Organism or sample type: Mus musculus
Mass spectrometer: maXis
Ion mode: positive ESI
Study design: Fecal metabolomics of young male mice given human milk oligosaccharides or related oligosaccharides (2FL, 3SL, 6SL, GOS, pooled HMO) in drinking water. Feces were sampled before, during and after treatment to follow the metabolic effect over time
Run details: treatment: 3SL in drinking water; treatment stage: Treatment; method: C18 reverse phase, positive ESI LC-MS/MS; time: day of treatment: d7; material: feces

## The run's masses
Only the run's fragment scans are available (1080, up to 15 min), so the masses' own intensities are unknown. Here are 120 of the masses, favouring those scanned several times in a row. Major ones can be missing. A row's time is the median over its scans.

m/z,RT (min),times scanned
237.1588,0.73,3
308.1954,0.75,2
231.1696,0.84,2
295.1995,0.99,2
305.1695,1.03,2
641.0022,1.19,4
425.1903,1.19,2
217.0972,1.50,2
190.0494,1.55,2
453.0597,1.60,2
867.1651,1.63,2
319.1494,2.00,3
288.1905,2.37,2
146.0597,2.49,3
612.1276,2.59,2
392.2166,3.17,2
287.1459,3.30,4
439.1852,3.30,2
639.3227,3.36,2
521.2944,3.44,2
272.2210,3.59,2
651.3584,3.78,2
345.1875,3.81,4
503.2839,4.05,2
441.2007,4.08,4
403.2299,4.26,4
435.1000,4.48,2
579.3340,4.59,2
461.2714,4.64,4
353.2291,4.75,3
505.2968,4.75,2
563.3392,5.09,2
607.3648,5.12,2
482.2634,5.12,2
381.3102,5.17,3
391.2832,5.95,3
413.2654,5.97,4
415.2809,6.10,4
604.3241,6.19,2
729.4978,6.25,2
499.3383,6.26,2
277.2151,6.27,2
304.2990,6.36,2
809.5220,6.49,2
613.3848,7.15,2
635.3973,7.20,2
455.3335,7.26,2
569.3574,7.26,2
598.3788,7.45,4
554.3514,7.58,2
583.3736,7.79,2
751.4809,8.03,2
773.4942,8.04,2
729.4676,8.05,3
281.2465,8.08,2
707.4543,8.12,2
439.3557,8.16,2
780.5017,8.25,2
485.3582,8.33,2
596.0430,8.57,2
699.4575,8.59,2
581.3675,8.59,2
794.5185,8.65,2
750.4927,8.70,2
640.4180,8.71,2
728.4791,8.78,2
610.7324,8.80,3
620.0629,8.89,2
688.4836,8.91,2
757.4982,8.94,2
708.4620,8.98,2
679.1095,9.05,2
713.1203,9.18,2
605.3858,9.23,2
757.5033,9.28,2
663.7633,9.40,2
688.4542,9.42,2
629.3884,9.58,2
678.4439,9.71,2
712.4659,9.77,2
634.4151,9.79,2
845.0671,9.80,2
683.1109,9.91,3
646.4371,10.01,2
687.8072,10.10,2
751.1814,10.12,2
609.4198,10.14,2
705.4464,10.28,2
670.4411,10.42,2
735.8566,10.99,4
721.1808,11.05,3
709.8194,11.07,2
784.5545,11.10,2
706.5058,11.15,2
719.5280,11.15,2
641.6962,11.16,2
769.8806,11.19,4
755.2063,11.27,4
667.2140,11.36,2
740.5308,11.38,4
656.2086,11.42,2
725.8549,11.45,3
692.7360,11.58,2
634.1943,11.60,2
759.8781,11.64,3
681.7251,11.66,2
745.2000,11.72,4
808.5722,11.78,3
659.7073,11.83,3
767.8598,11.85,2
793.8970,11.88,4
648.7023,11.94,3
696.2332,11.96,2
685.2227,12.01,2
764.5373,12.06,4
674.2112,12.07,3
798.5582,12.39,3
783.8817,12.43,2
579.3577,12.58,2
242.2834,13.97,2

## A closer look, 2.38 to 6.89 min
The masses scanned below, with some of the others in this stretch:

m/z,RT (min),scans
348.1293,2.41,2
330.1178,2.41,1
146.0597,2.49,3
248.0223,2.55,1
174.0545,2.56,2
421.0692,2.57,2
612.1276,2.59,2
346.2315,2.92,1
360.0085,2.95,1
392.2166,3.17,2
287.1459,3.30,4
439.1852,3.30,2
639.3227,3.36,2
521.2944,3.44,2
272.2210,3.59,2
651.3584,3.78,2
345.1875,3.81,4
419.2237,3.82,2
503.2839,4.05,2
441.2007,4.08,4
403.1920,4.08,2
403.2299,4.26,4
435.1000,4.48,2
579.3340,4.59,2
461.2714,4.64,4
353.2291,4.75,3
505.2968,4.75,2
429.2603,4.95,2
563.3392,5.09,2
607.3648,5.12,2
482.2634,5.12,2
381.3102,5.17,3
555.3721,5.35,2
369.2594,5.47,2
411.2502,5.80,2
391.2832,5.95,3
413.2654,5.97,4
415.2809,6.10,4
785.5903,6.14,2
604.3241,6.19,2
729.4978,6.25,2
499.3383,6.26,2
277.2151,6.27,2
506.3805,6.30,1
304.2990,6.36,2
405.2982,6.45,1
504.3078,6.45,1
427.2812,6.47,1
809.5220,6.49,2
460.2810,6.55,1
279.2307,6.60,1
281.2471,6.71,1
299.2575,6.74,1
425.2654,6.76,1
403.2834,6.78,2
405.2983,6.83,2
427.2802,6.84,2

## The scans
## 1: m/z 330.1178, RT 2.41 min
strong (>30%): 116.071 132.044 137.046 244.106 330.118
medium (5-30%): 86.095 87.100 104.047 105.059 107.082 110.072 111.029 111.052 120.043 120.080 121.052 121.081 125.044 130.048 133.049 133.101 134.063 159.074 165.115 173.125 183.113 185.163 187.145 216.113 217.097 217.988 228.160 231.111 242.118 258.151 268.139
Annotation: Tentative composition C15H16N5O4+. This scan alone may not settle the call.
Peaks:
- 330.118 C15H16N5O4+ (precursor)
- 217.097 C12H13N2O2+ (C3H3N3O2 lost)
- 216.113 C12H14N3O+ (C3H2N2O3 lost)
- 137.046 C5H5N4O+ (C10H11NO3 lost)
- 133.101 C10H13+ (C5H3N5O4 lost)
- 132.044 C8H6NO+ (C7H10N4O3 lost)
- 120.080 C8H10N+
- 116.071 C5H10NO2+
- 110.072 C5H8N3+

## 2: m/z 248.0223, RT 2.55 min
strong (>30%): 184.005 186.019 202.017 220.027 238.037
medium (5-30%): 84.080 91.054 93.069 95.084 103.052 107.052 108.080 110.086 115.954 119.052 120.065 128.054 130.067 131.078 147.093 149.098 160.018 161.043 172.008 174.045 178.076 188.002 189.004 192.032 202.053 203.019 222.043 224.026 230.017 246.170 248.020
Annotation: Tentative composition C8H10NO6S+.

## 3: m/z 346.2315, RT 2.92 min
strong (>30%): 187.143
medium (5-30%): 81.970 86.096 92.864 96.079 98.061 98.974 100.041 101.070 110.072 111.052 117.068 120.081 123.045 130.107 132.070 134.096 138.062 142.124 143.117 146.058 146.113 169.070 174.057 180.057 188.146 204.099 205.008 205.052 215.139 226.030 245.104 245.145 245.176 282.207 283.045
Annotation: Tentative composition C16H32N3O5+. This scan alone may not settle the call.
Chance of each structure for C16H31N3O5 [M+H]+:
- Thr-Leu-Ile, CCC(C)C(NC(=O)C(CC(C)C)NC(=O)C(N)C(C)O)C(=O)O: 0.11
- Thr-Leu-Leu, CC(C)CC(NC(=O)C(CC(C)C)NC(=O)C(N)C(C)O)C(=O)O: 0.07
- Thr-Ile-Ile, CCC(C)C(NC(=O)C(NC(=O)C(N)C(C)O)C(C)CC)C(=O)O: 0.06
- Thr-Ile-Leu, CCC(C)C(NC(=O)C(N)C(C)O)C(=O)NC(CC(C)C)C(=O)O: 0.05
- none of these: 0.71
Peaks:
- 245.176 C13H25O4+ (C3H7N3O lost)
- 215.139 C10H19N2O3+ (C6H13NO2 lost)
- 204.099 C7H14N3O4+ (C9H18O lost)
- 187.143 C9H19N2O2+ (C7H13NO3 lost)
- 143.117 C7H15N2O+
- 142.124 C8H16NO+
- 134.096 C9H12N+
- 123.045 C7H7O2+
- 120.081 C8H10N+
- 110.072 C5H8N3+
- 101.070 C4H9N2O+
- 98.061 C5H8NO+
- 86.096 C5H12N+

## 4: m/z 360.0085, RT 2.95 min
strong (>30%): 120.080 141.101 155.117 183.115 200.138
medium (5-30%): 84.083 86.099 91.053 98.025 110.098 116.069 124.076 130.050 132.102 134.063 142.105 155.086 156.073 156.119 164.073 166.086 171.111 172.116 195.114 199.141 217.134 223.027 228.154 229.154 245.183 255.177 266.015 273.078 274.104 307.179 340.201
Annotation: Small ions: 155.086 C12H11+, 130.050 C5H8NO3+, 120.080 C8H10N+, 110.098 C7H12N+, 98.025 C4H4NO2+.

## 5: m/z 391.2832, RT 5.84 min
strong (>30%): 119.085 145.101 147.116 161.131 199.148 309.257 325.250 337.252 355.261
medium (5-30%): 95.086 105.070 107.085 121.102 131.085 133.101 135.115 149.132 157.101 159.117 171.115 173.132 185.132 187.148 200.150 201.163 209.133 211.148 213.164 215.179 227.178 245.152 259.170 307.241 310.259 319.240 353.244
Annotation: Tentative: 12-Ketolithocholic acid (C24H38O4, [M+H]+), CC(CCC(=O)O)C1CCC2C3CCC4CC(O)CCC4(C)C3CC(=O)C12C, or a close isomer. Compound class: Steroids and steroid derivatives.
Peaks:
- 355.261 C24H35O2+ (2 H2O lost)
- 337.252 C24H33O+ (3 H2O lost)
- 319.240 C24H31+
- 309.257 C23H33+
- 259.170 C17H23O2+ (C7H16O2 lost)
- 245.152 C16H21O2+ (C8H18O2 lost)
- 227.178 C17H23+ (C7H16O4 lost)
- 215.179 C16H23+ (C8H16O4 lost)
- 213.164 C16H21+ (C8H18O4 lost)
- 209.133 C16H17+
- 201.163 C15H21+ (C9H18O4 lost)
- 199.148 C15H19+ (C9H20O4 lost)
- 187.148 C14H19+
- 185.132 C14H17+
- 173.132 C13H17+
- 161.131 C12H17+
- 159.117 C12H15+
- 157.101 C12H13+
- 149.132 C11H17+
- 147.116 C11H15+
- 145.101 C11H13+
- 133.101 C10H13+
- 131.085 C10H11+
- 121.102 C9H13+
- 119.085 C9H11+
- 107.085 C8H11+
- 105.070 C8H9+
- 95.086 C7H11+

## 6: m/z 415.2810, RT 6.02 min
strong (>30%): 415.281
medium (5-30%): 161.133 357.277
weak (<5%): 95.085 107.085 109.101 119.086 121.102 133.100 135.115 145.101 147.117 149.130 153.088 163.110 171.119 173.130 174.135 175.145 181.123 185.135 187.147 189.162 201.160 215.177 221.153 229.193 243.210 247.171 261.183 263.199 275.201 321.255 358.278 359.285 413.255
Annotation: C24H40O4, [M+Na]+: Deoxycholic acid or an isomer (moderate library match). CC(CCC(=O)O)C1CCC2C3CCC4CC(O)CCC4(C)C3CC(O)C12C Ambiguous: CC(CCC(=O)O)C1CCC2C3CCC4C(O)C(O)CCC4(C)C3CCC12C fits too. Class: Lipids and lipid-like molecules > Steroids and steroid derivatives.
Peaks:
- 415.281 C24H40NaO4+ (precursor)
- 275.201 C18H27O2+ (C6H13NaO2 lost)
- 247.171 C16H23O2+ (C8H17NaO2 lost)
- 243.210 C18H27+ (C6H13NaO4 lost)
- 181.123 C11H17O2+
- 161.133 C12H17+
- 153.088 C7H14NaO2+
- 147.117 C11H15+
- 145.101 C11H13+
- 133.100 C10H13+
- 121.102 C9H13+
- 119.086 C9H11+
- 109.101 C8H13+
- 107.085 C8H11+
- 95.085 C7H11+

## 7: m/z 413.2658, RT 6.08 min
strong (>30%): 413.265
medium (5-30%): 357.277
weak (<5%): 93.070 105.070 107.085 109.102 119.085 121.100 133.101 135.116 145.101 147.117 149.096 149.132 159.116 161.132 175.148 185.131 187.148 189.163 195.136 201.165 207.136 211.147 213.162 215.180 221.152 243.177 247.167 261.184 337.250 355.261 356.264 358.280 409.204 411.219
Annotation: This mass peaks at the same time as that of scan 5, and the two masses fit one molecule, C24H38O4, as [M+H]+ there and [M+Na]+ here. That would make the ion C24H38NaO4+.
Peaks:
- 413.265 C24H38NaO4+ (precursor)
- 337.250 C22H34NaO+ (C2H4O3 lost)
- 215.180 C16H23+ (C8H15NaO4 lost)
- 207.136 C11H20NaO2+
- 201.165 C15H21+
- 195.136 C10H20NaO2+
- 187.148 C14H19+
- 175.148 C13H19+
- 161.132 C12H17+
- 149.132 C11H17+
- 149.096 C10H13O+
- 147.117 C11H15+
- 145.101 C11H13+
- 135.116 C10H15+
- 133.101 C10H13+
- 121.100 C9H13+
- 119.085 C9H11+
- 109.102 C8H13+
- 107.085 C8H11+
- 105.070 C8H9+
- 93.070 C7H9+

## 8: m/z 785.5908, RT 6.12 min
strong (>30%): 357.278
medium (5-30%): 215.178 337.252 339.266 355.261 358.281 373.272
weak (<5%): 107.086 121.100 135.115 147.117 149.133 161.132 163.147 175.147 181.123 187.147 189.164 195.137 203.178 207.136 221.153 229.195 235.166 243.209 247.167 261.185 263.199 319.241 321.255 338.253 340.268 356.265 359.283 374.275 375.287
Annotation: Appears at about the same time as scan 6, and together they fit one molecule, C24H40O4, as [M+Na]+ there and [2M+H]+ here. So this ion is probably C48H81O8+.
Peaks:
- 373.272 C24H37O3+
- 357.278 C24H37O2+
- 355.261 C24H35O2+
- 339.266 C24H35O+
- 337.252 C24H33O+
- 215.178 C16H23+
- 195.137 C12H19O2+

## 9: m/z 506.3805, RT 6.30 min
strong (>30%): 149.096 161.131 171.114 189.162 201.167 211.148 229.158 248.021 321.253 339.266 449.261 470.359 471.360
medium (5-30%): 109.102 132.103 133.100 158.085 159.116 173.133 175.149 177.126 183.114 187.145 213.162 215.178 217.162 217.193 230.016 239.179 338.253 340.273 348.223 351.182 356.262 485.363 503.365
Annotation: Ion formula C30H52NO5+; adduct and structure open. This scan alone may not settle the call.

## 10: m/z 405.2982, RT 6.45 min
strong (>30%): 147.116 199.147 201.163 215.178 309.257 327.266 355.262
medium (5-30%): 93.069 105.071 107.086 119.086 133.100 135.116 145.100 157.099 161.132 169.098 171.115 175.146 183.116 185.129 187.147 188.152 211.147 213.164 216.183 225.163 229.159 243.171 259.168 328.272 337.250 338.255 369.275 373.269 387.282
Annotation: [M+H]+ of C25H40O4. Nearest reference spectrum methyl (3alpha)-3-hydroxy-12-oxocholan-24-oate, COC(=O)CCC(C)C1CCC2C3CCC4CC(O)CCC4(C)C3CC(=O)C12C; the fit is partial, so an isomer is as likely. Class: Steroids and steroid derivatives.
Peaks:
- 355.262 C24H35O2+
- 337.250 C24H33O+
- 327.266 C23H35O+ (C2H6O3 lost)
- 309.257 C23H33+
- 259.168 C17H23O2+ (C8H18O2 lost)
- 229.159 C16H21O+ (C9H20O3 lost)
- 215.178 C16H23+ (C9H18O4 lost)
- 213.164 C16H21+ (C9H20O4 lost)
- 201.163 C15H21+
- 199.147 C15H19+
- 187.147 C14H19+
- 161.132 C12H17+
- 147.116 C11H15+
- 145.100 C11H13+
- 135.116 C10H15+
- 133.100 C10H13+
- 119.086 C9H11+
- 107.086 C8H11+
- 105.071 C8H9+
- 93.069 C7H9+

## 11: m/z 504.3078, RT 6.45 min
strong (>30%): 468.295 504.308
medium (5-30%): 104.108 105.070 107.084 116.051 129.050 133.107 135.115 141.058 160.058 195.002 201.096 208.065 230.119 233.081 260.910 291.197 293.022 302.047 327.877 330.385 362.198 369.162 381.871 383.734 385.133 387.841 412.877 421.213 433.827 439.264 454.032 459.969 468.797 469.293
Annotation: Small ions: 105.070 C8H9+, 104.108 C5H14NO+.

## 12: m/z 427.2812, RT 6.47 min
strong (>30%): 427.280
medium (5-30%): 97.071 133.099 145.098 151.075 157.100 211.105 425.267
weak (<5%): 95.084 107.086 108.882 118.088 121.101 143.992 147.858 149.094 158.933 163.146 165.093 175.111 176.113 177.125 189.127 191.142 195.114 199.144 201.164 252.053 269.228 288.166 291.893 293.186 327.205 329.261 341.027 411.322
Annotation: Comes out with scan 10, and the two masses fit one molecule, C25H40O4, as [M+H]+ there and [M+Na]+ here. So this ion is probably C25H40NaO4+.

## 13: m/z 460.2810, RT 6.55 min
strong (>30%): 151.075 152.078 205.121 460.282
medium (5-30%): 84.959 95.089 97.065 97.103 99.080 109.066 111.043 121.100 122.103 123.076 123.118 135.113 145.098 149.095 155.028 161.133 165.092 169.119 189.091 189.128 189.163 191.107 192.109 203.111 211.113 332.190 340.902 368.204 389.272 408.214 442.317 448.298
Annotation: Small ions: 161.133 C12H17+.

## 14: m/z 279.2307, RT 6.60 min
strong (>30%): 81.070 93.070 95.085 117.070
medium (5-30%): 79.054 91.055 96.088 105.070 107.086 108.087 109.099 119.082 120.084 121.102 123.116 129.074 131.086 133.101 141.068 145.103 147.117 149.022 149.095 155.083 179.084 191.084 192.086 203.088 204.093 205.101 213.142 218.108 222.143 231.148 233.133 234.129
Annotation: Tentative composition C18H31O2+.
Peaks:
- 149.095 C10H13O+ (C8H18O lost)
- 147.117 C11H15+ (C7H16O2 lost)
- 133.101 C10H13+ (C8H18O2 lost)
- 131.086 C10H11+
- 123.116 C9H15+ (C9H16O2 lost)
- 121.102 C9H13+ (C9H18O2 lost)
- 117.070 C9H9+
- 107.086 C8H11+ (C10H20O2 lost)
- 105.070 C8H9+ (C10H22O2 lost)
- 95.085 C7H11+ (C11H20O2 lost)
- 93.070 C7H9+ (C11H22O2 lost)
- 91.055 C7H7+ (C11H24O2 lost)
- 81.070 C6H9+ (C12H22O2 lost)
- 79.054 C6H7+

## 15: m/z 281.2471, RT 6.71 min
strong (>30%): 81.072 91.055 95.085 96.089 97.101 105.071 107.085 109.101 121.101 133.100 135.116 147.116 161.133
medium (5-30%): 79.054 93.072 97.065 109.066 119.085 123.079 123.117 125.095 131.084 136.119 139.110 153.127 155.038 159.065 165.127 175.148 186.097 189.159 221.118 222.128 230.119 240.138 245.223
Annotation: Ion formula C18H33O2+; adduct and structure open. Class: Fatty Acyls.
Peaks:
- 165.127 C11H17O+ (C7H16O lost)
- 153.127 C10H17O+ (C8H16O lost)
- 147.116 C11H15+
- 135.116 C10H15+ (C8H18O2 lost)
- 133.100 C10H13+
- 131.084 C10H11+
- 125.095 C8H13O+ (C10H20O lost)
- 123.117 C9H15+ (C9H18O2 lost)
- 123.079 C8H11O+ (C10H22O lost)
- 121.101 C9H13+ (C9H20O2 lost)
- 119.085 C9H11+
- 109.101 C8H13+ (C10H20O2 lost)
- 109.066 C7H9O+ (C11H24O lost)
- 107.085 C8H11+ (C10H22O2 lost)
- 105.071 C8H9+
- 97.101 C7H13+ (C11H20O2 lost)
- 97.065 C6H9O+ (C12H24O lost)
- 95.085 C7H11+ (C11H22O2 lost)
- 91.055 C7H7+
- 79.054 C6H7+

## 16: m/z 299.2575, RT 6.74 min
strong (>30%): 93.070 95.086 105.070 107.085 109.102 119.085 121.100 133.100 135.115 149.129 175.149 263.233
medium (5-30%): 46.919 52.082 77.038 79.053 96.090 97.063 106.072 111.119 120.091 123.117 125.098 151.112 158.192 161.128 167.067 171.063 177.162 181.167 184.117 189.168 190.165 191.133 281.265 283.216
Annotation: Tentative composition C18H35O3+.

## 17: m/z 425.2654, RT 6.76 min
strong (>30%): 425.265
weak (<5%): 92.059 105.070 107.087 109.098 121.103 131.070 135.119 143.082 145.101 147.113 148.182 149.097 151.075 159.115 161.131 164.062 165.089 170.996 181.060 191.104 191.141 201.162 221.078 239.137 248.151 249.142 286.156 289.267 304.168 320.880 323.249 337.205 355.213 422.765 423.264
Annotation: Tentative composition C25H38NaO4+. This scan alone may not settle the call.

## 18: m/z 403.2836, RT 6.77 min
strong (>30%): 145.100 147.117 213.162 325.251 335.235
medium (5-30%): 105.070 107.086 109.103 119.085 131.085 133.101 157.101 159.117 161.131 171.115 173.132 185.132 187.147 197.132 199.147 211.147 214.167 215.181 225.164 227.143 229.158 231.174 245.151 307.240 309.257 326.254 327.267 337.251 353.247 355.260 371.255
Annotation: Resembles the [M+H-H2O]+ spectrum of 3-alpha-7-beta-12-keto (CC(CCC(=O)O)C1CCC2C3C(O)CC4CC(O)CCC4(C)C3CC(=O)C12C, m/z 389.2686); the precursor differs by +CH2. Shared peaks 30, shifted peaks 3. Ion formula C25H39O4+. The scaffold is a hypothesis.
Peaks:
- 371.255 C24H35O3+ (CH4O lost)
- 353.247 C24H33O2+
- 335.235 C24H31O+
- 325.251 C23H33O+ (C2H6O3 lost)
- 307.240 C23H31+
- 231.174 C16H23O+ (C9H16O3 lost)
- 229.158 C16H21O+ (C9H18O3 lost)
- 227.143 C16H19O+ (C9H20O3 lost)
- 225.164 C17H21+ (C8H18O4 lost)
- 215.181 C16H23+ (C9H16O4 lost)
- 213.162 C16H21+ (C9H18O4 lost)
- 211.147 C16H19+ (C9H20O4 lost)
- 199.147 C15H19+
- 197.132 C15H17+
- 187.147 C14H19+
- 185.132 C14H17+
- 173.132 C13H17+
- 161.131 C12H17+
- 159.117 C12H15+
- 157.101 C12H13+
- 147.117 C11H15+
- 145.100 C11H13+
- 133.101 C10H13+
- 131.085 C10H11+
- 119.085 C9H11+
- 107.086 C8H11+
- 105.070 C8H9+

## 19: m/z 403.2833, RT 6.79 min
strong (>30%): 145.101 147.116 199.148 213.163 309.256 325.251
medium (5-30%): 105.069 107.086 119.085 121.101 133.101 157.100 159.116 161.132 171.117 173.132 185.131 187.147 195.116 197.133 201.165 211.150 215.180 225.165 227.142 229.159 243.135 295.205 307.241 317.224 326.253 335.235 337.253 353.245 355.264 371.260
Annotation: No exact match. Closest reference: 3-alpha-7-beta-12-keto, CC(CCC(=O)O)C1CCC2C3C(O)CC4CC(O)CCC4(C)C3CC(=O)C12C ([M+H-H2O]+ 389.2686), shifted by +14.0157 (+CH2). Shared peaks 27, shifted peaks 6. Ion formula C25H39O4+. The formula is firmer than the structure.
Peaks:
- 371.260 C24H35O3+ (CH4O lost)
- 353.245 C24H33O2+
- 335.235 C24H31O+
- 325.251 C23H33O+ (C2H6O3 lost)
- 317.224 C24H29+
- 307.241 C23H31+
- 229.159 C16H21O+ (C9H18O3 lost)
- 227.142 C16H19O+ (C9H20O3 lost)
- 225.165 C17H21+ (C8H18O4 lost)
- 215.180 C16H23+ (C9H16O4 lost)
- 213.163 C16H21+ (C9H18O4 lost)
- 201.165 C15H21+
- 199.148 C15H19+
- 197.133 C15H17+
- 187.147 C14H19+
- 185.131 C14H17+
- 173.132 C13H17+
- 171.117 C13H15+
- 161.132 C12H17+
- 159.116 C12H15+
- 157.100 C12H13+
- 147.116 C11H15+
- 145.101 C11H13+
- 133.101 C10H13+
- 121.101 C9H13+
- 119.085 C9H11+
- 107.086 C8H11+
- 105.069 C8H9+

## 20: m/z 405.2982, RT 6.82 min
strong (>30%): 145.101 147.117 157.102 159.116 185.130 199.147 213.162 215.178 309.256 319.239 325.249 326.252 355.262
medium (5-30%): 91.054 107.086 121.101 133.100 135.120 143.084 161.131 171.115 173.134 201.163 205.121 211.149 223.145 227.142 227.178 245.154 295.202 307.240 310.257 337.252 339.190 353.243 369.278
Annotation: Formula C25H40O4, ion [M+H]+. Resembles methyl (3alpha)-3-hydroxy-12-oxocholan-24-oate (COC(=O)CCC(C)C1CCC2C3CCC4CC(O)CCC4(C)C3CC(=O)C12C) but not peak for peak; possibly an isomer. Belongs to Steroids and steroid derivatives.
Peaks:
- 369.278 C25H37O2+ (2 H2O lost)
- 355.262 C24H35O2+
- 337.252 C24H33O+
- 319.239 C24H31+
- 309.256 C23H33+
- 245.154 C16H21O2+ (C9H20O2 lost)
- 227.178 C17H23+ (C8H18O4 lost)
- 215.178 C16H23+ (C9H18O4 lost)
- 213.162 C16H21+ (C9H20O4 lost)
- 201.163 C15H21+
- 199.147 C15H19+
- 161.131 C12H17+
- 159.116 C12H15+
- 157.102 C12H13+
- 147.117 C11H15+
- 145.101 C11H13+
- 143.084 C11H11+
- 133.100 C10H13+
- 121.101 C9H13+
- 107.086 C8H11+
- 91.054 C7H7+

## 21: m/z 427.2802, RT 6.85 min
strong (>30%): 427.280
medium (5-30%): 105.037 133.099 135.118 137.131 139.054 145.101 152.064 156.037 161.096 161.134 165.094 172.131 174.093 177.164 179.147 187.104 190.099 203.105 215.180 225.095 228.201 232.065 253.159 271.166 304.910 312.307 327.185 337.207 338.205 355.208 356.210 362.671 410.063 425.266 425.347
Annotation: Elutes with scan 20, and the two masses fit one molecule, C25H40O4, as [M+H]+ there and [M+Na]+ here. That would make the ion C25H40NaO4+.

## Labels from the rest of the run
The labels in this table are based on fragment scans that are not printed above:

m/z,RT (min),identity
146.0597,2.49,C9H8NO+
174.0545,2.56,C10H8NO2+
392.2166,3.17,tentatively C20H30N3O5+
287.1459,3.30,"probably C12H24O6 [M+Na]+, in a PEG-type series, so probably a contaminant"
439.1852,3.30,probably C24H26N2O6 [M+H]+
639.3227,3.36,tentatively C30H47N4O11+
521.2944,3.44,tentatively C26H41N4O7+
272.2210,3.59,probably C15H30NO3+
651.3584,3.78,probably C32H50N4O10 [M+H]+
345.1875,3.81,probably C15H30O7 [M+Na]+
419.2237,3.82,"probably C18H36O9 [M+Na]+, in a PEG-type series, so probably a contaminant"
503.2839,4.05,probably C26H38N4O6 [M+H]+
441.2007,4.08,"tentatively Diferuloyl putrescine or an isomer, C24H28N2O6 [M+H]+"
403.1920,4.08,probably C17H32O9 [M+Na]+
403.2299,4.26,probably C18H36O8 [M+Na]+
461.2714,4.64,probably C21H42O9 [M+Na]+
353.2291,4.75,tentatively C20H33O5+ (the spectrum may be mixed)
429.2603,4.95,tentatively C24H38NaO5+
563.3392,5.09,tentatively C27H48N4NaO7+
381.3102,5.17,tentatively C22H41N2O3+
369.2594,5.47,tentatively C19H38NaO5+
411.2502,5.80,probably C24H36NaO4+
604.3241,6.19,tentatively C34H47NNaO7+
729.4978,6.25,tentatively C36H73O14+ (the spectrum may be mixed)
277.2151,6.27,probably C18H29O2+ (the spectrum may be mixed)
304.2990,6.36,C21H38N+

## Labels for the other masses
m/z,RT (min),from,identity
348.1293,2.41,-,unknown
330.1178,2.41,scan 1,tentatively C15H16N5O4+
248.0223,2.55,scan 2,tentatively C8H10NO6S+
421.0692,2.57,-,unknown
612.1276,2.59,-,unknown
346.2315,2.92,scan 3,tentatively C16H32N3O5+
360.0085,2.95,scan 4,unknown
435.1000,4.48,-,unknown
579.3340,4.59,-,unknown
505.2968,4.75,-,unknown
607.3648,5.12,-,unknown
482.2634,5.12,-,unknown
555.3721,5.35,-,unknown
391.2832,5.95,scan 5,"tentatively 12-Ketolithocholic acid or an isomer, C24H38O4 [M+H]+"
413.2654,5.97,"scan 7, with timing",probably [M+Na]+ of the molecule that gives 391.2832 (tentatively 12-Ketolithocholic acid or an isomer)
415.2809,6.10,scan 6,"tentatively Deoxycholic acid or an isomer, C24H40O4 [M+Na]+"
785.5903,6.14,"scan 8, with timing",probably [2M+H]+ of the molecule that gives 415.2809 (tentatively Deoxycholic acid or an isomer)
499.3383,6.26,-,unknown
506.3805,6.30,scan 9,probably C30H52NO5+
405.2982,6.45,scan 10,"tentatively methyl (3alpha)-3-hydroxy-12-oxocholan-24-oate or an isomer, C25H40O4 [M+H]+"
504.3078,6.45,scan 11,unknown
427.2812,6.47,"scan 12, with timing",probably [M+Na]+ of the molecule that gives 405.2982 (C25H40O4)
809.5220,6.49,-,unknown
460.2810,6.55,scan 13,unknown
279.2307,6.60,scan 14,tentatively C18H31O2+
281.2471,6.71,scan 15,C18H33O2+
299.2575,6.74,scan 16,tentatively C18H35O3+
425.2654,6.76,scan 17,tentatively C25H38NaO4+
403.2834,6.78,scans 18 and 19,C25H39O4+
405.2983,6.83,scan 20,"tentatively methyl (3alpha)-3-hydroxy-12-oxocholan-24-oate or an isomer, C25H40O4 [M+H]+"
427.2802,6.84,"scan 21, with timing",probably [M+Na]+ of the molecule that gives 405.2983 (C25H40O4)

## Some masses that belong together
- At 5.95 min, 2 masses probably come from one molecule, tentatively 12-Ketolithocholic acid or an isomer (C24H38O4): 391.2832 [M+H]+ and 413.2654 [M+Na]+.
- At 6.10 min, 2 masses probably come from one molecule, tentatively Deoxycholic acid or an isomer (C24H40O4): 415.2809 [M+Na]+ and 785.5903 [2M+H]+.
- At 6.45 min, 2 masses probably come from one molecule, tentatively methyl (3alpha)-3-hydroxy-12-oxocholan-24-oate or an isomer (C25H40O4): 405.2982 [M+H]+ and 427.2812 [M+Na]+.
- At 6.83 min, 2 masses probably come from one molecule, tentatively methyl (3alpha)-3-hydroxy-12-oxocholan-24-oate or an isomer (C25H40O4): 405.2983 [M+H]+ and 427.2802 [M+Na]+.